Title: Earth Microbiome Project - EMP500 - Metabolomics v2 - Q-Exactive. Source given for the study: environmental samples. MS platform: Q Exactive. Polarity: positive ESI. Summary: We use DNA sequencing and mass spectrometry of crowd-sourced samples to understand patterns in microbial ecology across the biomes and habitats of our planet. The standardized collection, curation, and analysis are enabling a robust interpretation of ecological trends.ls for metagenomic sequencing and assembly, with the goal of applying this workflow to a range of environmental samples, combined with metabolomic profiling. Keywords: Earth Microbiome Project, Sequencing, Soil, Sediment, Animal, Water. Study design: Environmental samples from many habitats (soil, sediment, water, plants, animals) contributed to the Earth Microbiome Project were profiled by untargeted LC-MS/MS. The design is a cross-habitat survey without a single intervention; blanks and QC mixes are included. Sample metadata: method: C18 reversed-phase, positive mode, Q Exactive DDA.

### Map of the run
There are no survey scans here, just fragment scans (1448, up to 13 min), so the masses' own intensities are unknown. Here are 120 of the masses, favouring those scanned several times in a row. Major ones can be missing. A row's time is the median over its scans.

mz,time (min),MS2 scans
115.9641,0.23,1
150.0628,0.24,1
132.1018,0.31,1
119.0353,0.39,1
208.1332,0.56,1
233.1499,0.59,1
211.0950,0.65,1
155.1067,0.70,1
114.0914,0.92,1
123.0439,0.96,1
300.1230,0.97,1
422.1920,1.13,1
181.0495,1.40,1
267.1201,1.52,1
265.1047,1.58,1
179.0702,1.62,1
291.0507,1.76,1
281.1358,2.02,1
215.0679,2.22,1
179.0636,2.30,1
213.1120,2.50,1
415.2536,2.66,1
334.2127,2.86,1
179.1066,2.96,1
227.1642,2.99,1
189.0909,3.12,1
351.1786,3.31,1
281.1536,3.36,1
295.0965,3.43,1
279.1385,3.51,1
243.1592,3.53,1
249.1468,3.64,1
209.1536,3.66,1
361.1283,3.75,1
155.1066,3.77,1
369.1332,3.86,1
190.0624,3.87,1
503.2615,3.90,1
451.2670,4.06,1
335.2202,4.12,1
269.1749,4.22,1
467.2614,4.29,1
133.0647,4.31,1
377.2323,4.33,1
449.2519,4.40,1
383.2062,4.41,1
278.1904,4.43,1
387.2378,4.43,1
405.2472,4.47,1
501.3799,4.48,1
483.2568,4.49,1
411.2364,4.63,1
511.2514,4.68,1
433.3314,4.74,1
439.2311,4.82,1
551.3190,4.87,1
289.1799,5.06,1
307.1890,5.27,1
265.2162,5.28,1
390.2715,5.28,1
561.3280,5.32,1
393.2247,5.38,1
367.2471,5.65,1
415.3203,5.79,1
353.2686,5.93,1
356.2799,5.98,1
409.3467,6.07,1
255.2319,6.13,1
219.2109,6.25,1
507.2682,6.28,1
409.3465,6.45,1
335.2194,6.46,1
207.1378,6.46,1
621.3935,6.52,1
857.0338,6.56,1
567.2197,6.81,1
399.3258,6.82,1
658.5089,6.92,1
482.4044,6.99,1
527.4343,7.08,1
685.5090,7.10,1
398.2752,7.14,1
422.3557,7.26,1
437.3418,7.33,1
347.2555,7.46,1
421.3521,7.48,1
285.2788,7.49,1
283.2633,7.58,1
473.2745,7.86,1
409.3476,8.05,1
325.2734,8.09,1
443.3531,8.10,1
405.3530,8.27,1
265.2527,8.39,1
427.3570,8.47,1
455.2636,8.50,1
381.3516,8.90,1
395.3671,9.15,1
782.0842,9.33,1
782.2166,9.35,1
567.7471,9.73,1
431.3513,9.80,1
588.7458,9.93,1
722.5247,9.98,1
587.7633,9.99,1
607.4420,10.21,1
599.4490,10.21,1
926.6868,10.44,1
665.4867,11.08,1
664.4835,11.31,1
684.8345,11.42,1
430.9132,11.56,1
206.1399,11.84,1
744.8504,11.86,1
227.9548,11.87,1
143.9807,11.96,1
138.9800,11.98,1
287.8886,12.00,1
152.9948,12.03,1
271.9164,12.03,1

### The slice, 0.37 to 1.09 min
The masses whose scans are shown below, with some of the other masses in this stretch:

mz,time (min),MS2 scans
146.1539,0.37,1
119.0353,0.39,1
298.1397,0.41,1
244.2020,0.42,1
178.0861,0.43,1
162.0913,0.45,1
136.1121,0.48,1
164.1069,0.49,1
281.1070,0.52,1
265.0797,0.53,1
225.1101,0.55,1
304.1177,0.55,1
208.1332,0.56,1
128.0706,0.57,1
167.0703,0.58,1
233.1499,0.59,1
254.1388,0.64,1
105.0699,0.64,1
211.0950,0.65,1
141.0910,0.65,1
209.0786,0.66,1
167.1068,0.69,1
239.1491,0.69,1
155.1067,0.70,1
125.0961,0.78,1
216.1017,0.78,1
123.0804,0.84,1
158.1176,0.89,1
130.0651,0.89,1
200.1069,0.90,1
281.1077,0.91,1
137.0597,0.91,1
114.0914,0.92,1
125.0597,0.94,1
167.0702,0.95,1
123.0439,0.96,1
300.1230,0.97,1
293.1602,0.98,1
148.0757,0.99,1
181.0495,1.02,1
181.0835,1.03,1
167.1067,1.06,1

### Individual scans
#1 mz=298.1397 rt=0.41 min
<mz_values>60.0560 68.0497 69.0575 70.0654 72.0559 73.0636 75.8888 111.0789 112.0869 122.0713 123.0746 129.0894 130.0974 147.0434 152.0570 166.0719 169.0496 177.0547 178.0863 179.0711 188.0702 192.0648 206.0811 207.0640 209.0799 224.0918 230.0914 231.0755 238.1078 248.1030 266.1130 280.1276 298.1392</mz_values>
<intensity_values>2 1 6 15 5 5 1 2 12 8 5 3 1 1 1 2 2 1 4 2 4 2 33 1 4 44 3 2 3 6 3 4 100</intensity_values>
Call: Composition C13H20N3O5+; not identified further.
Annotated peaks:
m/z 70.0654 C4H8N+
m/z 112.0869 C5H10N3+
m/z 122.0713 C6H8N3+
m/z 169.0496 C8H9O4+
m/z 178.0863 C10H12NO2+
m/z 188.0702 C11H10NO2+
m/z 192.0648 C10H10NO3+
m/z 206.0811 C11H12NO3+ (C2H8N2O2 lost)
m/z 209.0799 C11H13O4+ (C2H7N3O lost)
m/z 224.0918 C11H14NO4+ (C2H6N2O lost)
m/z 230.0914 C12H12N3O2+
m/z 231.0755 C12H11N2O3+
m/z 238.1078 C12H16NO4+ (CH4N2O lost)
m/z 248.1030 C12H14N3O3+
m/z 266.1130 C12H16N3O4+ (CH4O lost)
m/z 298.1392 C13H20N3O5+ (precursor)

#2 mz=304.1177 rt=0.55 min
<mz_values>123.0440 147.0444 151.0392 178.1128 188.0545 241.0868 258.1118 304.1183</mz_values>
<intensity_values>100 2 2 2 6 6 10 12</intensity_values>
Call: Ion C16H18NO5+, likely [M+H]+ of C16H17NO5; structure open.
Annotated peaks:
m/z 123.0440 C7H7O2+
m/z 188.0545 C7H10NO5+
m/z 241.0868 C15H13O3+ (CH5NO2 lost)
m/z 258.1118 C15H16NO3+ (CH2O2 lost)
m/z 304.1183 C16H18NO5+ (precursor)

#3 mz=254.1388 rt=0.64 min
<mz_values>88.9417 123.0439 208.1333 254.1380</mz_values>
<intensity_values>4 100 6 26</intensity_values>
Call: Ion formula probably C13H20NO4+.
Annotated peaks:
m/z 123.0439 C7H7O2+
m/z 208.1333 C12H18NO2+ (CH2O2 lost)
m/z 254.1380 C13H20NO4+ (precursor)

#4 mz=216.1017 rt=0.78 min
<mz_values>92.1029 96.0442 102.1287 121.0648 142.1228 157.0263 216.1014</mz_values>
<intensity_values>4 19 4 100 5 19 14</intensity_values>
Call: Ion C13H14NO2+, likely [M+H]+ of C13H13NO2; structure open.
Annotated peaks:
m/z 96.0442 C5H6NO+
m/z 121.0648 C8H9O+ (C5H5NO lost)
m/z 216.1014 C13H14NO2+ (precursor)

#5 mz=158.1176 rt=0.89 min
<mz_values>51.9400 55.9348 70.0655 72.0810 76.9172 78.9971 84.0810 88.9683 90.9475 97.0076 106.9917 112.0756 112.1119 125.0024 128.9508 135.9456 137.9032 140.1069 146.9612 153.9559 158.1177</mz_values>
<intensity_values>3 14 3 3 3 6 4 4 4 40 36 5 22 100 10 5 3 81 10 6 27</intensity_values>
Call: Composition C8H16NO2+; not identified further. Much of the strong signal is not assigned to this ion.

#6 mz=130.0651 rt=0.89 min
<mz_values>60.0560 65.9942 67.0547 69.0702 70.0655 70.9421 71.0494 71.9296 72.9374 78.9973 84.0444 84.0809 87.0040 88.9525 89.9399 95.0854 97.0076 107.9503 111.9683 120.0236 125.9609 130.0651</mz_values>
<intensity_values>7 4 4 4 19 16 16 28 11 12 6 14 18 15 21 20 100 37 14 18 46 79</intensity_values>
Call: Ion formula probably C9H8N+. Much of the strong signal is not assigned to this ion.

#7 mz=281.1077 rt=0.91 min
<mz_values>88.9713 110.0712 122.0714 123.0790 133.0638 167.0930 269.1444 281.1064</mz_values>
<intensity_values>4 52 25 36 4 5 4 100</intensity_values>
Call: Ion C12H17N4O2S+, likely [M+H]+ of C12H16N4O2S; structure open.
Annotated peaks:
m/z 110.0712 C5H8N3+
m/z 122.0714 C6H8N3+
m/z 123.0790 C6H9N3+•
m/z 167.0930 C7H11N4O+
m/z 281.1064 C12H17N4O2S+ (precursor)
Candidates, with the chance of each:
Cc1ncc(Cn2c(C)c(CCO)sc2=O)c(N)n1 as [M+H]+, p=0.42
Cc1ncc(C[n+]2csc(C(O)CO)c2C)c(N)n1 as [M]+, p=0.05
something else, p=0.53

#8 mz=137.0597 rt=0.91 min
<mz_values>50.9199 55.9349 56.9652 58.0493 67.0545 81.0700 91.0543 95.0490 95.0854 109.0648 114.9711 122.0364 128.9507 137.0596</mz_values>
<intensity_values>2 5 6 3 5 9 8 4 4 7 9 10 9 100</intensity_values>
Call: Ion C8H9O2+, likely [M+H]+ of C8H8O2; structure open.
Annotated peaks:
m/z 67.0545 C5H7+ (C3H2O2 lost)
m/z 81.0700 C6H9+ (C2O2 lost)
m/z 91.0543 C7H7+ (CH2O2 lost)
m/z 95.0490 C6H7O+ (C2H2O lost)
m/z 109.0648 C7H9O+ (CO lost)
m/z 122.0364 C7H6O2+•
m/z 137.0596 C8H9O2+ (precursor)
Candidates for C8H8O2 [M+H]+, with the chance of each:
Phenylacetic acid, O=C(O)Cc1ccccc1, p=0.13
something else, p=0.87

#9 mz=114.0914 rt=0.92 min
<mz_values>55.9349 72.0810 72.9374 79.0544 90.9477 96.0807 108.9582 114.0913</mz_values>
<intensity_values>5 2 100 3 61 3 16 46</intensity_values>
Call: Ion formula probably C6H12NO+. Much of the strong signal is not assigned to this ion.

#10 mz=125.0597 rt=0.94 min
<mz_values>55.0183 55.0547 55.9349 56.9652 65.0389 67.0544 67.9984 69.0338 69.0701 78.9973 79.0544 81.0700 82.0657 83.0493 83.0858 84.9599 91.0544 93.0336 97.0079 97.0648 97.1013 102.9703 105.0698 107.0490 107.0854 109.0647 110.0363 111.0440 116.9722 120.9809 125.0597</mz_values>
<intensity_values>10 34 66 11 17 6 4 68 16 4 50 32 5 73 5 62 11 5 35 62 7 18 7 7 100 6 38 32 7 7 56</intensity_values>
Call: Ion C7H9O2+, likely [M+H]+ of C7H8O2; structure open.
Annotated peaks:
m/z 55.0183 C3H3O+ (C4H6O lost)
m/z 55.0547 C4H7+ (C3H2O2 lost)
m/z 65.0389 C5H5+ (C2H4O2 lost)
m/z 67.0544 C5H7+ (C2H2O2 lost)
m/z 69.0338 C4H5O+ (C3H4O lost)
m/z 69.0701 C5H9+ (C2O2 lost)
m/z 79.0544 C6H7+ (CH2O2 lost)
m/z 81.0700 C6H9+ (CO2 lost)
m/z 83.0493 C5H7O+ (C2H2O lost)
m/z 93.0336 C6H5O+ (CH4O lost)
m/z 97.0648 C6H9O+ (CO lost)
m/z 107.0490 C7H7O+ (H2O lost)
m/z 110.0363 C6H6O2+•
m/z 111.0440 C6H7O2+ (CH2 lost)
m/z 125.0597 C7H9O2+ (precursor)

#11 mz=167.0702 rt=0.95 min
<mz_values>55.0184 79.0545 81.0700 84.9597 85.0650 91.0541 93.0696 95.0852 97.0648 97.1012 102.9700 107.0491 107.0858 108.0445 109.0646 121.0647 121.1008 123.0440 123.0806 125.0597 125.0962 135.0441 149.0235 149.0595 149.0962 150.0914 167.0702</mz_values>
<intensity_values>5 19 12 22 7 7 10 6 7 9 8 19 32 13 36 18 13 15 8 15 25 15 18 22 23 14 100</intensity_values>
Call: Ion C9H11O3+, likely [M+H]+ of C9H10O3; structure open.
Annotated peaks:
m/z 55.0184 C3H3O+
m/z 79.0545 C6H7+ (C3H4O3 lost)
m/z 81.0700 C6H9+ (C3H2O3 lost)
m/z 85.0650 C5H9O+ (C4H2O2 lost)
m/z 91.0541 C7H7+ (C2H4O3 lost)
m/z 93.0696 C7H9+ (C2H2O3 lost)
m/z 95.0852 C7H11+ (C2O3 lost)
m/z 97.0648 C6H9O+ (C3H2O2 lost)
m/z 107.0491 C7H7O+ (C2H4O2 lost)
m/z 109.0646 C7H9O+ (C2H2O2 lost)
m/z 121.0647 C8H9O+ (CH2O2 lost)
m/z 123.0440 C7H7O2+ (C2H4O lost)
m/z 123.0806 C8H11O+ (CO2 lost)
m/z 125.0597 C7H9O2+ (C2H2O lost)
m/z 135.0441 C8H7O2+ (CH4O lost)
m/z 149.0595 C9H9O2+ (H2O lost)
m/z 167.0702 C9H11O3+ (precursor)

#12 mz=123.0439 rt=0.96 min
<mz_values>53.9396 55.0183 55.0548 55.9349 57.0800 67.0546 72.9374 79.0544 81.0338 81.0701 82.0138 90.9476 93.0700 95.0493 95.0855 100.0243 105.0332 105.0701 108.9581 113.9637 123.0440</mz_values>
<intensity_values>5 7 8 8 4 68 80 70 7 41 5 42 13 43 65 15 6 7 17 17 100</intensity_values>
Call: Ion C7H7O2+, likely [M+H]+ of C7H6O2; structure open.

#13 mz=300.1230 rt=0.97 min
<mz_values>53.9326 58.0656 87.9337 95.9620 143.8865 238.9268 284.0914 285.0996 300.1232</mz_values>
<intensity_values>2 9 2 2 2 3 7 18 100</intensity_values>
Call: Ion C17H18NO4+, likely [M+H]+ of C17H17NO4; structure open. Likely class: Flavonoids.
Annotated peaks:
m/z 58.0656 C3H8N+
m/z 284.0914 C16H14NO4+ (CH4 lost)
m/z 285.0996 C16H15NO4+•
m/z 300.1232 C17H18NO4+ (precursor)

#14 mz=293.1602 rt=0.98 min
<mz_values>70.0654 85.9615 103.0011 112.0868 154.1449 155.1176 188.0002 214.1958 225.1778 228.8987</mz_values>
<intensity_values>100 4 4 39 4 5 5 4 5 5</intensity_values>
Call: Low-mass fragments fit 112.0868 C5H10N3+, 70.0654 C4H8N+. Often a marker: 70.0654 (proline immonium); isomers are possible. Candidate ion formulas, none certain: C14H21N4O3+, score 0.17. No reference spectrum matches.

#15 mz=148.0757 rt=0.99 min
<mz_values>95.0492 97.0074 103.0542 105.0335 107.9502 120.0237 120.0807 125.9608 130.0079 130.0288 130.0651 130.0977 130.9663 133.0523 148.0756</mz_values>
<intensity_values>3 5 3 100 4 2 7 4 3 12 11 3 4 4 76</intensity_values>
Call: Ion C9H10NO+, likely [M+H]+ of C9H9NO; structure open.
Annotated peaks:
m/z 105.0335 C7H5O+ (C2H5N lost)
m/z 120.0807 C8H10N+ (CO lost)
m/z 130.0651 C9H8N+ (H2O lost)
m/z 148.0756 C9H10NO+ (precursor)

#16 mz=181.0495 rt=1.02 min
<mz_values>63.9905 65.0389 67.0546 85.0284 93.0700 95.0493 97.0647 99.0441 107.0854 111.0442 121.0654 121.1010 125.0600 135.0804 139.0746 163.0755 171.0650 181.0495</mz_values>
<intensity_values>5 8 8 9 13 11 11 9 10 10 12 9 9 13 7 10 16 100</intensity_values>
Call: Ion formula probably C9H9O4+.
Annotated peaks:
m/z 65.0389 C5H5+
m/z 67.0546 C5H7+
m/z 85.0284 C4H5O2+ (C5H4O2 lost)
m/z 93.0700 C7H9+ (C2O4 lost)
m/z 95.0493 C6H7O+ (C3H2O3 lost)
m/z 97.0647 C6H9O+ (C3O3 lost)
m/z 99.0441 C5H7O2+ (C4H2O2 lost)
m/z 111.0442 C6H7O2+ (C3H2O2 lost)
m/z 125.0600 C7H9O2+ (C2O2 lost)
m/z 181.0495 C9H9O4+ (precursor)

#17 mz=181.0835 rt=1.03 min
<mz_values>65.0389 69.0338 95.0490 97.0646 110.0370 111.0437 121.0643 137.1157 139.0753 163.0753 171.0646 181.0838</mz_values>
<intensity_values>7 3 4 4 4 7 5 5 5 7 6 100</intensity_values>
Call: Ion formula probably C8H14NaO3+. A better scan would help confirm this.
Annotated peaks:
m/z 65.0389 C5H5+
m/z 69.0338 C4H5O+
m/z 95.0490 C6H7O+
m/z 97.0646 C6H9O+ (C2H5NaO2 lost)
m/z 111.0437 C6H7O2+
m/z 121.0643 C8H9O+
m/z 139.0753 C8H11O2+
m/z 181.0838 C8H14NaO3+ (precursor)

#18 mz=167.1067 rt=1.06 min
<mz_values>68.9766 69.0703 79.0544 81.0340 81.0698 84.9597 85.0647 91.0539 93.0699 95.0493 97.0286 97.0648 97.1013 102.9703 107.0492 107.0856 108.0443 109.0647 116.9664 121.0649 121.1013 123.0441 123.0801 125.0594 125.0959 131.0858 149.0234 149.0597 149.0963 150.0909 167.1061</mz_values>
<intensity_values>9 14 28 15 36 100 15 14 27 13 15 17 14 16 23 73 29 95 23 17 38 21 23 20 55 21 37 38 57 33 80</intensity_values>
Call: Composition C10H15O2+; not identified further.
Annotated peaks:
m/z 69.0703 C5H9+ (C5H6O2 lost)
m/z 79.0544 C6H7+ (C4H8O2 lost)
m/z 81.0340 C5H5O+ (C5H10O lost)
m/z 81.0698 C6H9+ (C4H6O2 lost)
m/z 85.0647 C5H9O+ (C5H6O lost)
m/z 91.0539 C7H7+ (C3H8O2 lost)
m/z 93.0699 C7H9+ (C3H6O2 lost)
m/z 95.0493 C6H7O+ (C4H8O lost)
m/z 97.0286 C5H5O2+ (C5H10 lost)
m/z 97.0648 C6H9O+ (C4H6O lost)
m/z 97.1013 C7H13+ (C3H2O2 lost)
m/z 107.0492 C7H7O+ (C3H8O lost)
m/z 107.0856 C8H11+ (C2H4O2 lost)
m/z 109.0647 C7H9O+ (C3H6O lost)
m/z 121.0649 C8H9O+ (C2H6O lost)
m/z 123.0441 C7H7O2+ (C3H8 lost)
m/z 123.0801 C8H11O+ (C2H4O lost)
m/z 125.0594 C7H9O2+ (C3H6 lost)
m/z 125.0959 C8H13O+ (C2H2O lost)
m/z 131.0858 C10H11+ (2 H2O lost)
m/z 149.0963 C10H13O+ (H2O lost)
m/z 167.1061 C10H15O2+ (precursor)

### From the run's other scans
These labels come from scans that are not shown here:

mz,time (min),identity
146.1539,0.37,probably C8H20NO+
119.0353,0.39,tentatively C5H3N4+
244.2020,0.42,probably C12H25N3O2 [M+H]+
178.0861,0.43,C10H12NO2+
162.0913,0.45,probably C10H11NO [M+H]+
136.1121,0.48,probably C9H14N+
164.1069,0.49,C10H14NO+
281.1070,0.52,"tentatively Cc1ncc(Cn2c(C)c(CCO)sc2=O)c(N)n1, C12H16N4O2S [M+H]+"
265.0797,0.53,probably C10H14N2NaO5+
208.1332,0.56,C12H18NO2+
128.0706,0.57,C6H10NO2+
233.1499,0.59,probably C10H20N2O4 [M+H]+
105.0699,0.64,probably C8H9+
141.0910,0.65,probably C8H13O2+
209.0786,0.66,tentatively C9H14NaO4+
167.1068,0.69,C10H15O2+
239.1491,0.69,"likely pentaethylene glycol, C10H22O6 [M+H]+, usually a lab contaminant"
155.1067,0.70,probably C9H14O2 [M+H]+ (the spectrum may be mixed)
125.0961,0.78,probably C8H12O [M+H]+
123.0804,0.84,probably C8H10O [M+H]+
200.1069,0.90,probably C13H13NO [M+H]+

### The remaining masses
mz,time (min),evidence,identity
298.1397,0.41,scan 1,C13H20N3O5+
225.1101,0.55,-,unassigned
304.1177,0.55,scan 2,probably C16H17NO5 [M+H]+
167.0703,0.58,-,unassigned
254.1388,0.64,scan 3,tentatively C13H20NO4+
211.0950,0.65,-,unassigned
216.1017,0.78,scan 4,probably C13H13NO2 [M+H]+
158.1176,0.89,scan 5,probably C8H16NO2+ (the spectrum may be mixed)
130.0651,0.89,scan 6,tentatively C9H8N+ (the spectrum may be mixed)
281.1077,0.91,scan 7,probably C12H16N4O2S [M+H]+
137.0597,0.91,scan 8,probably C8H8O2 [M+H]+
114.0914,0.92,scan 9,tentatively C6H12NO+ (the spectrum may be mixed)
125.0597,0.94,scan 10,probably C7H8O2 [M+H]+
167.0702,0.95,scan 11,probably C9H10O3 [M+H]+
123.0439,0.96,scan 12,probably C7H6O2 [M+H]+
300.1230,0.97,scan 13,probably C17H17NO4 [M+H]+
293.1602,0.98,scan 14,unassigned
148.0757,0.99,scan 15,probably C9H9NO [M+H]+
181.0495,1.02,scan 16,tentatively C9H9O4+
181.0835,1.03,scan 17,tentatively C8H14NaO3+
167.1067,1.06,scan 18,C10H15O2+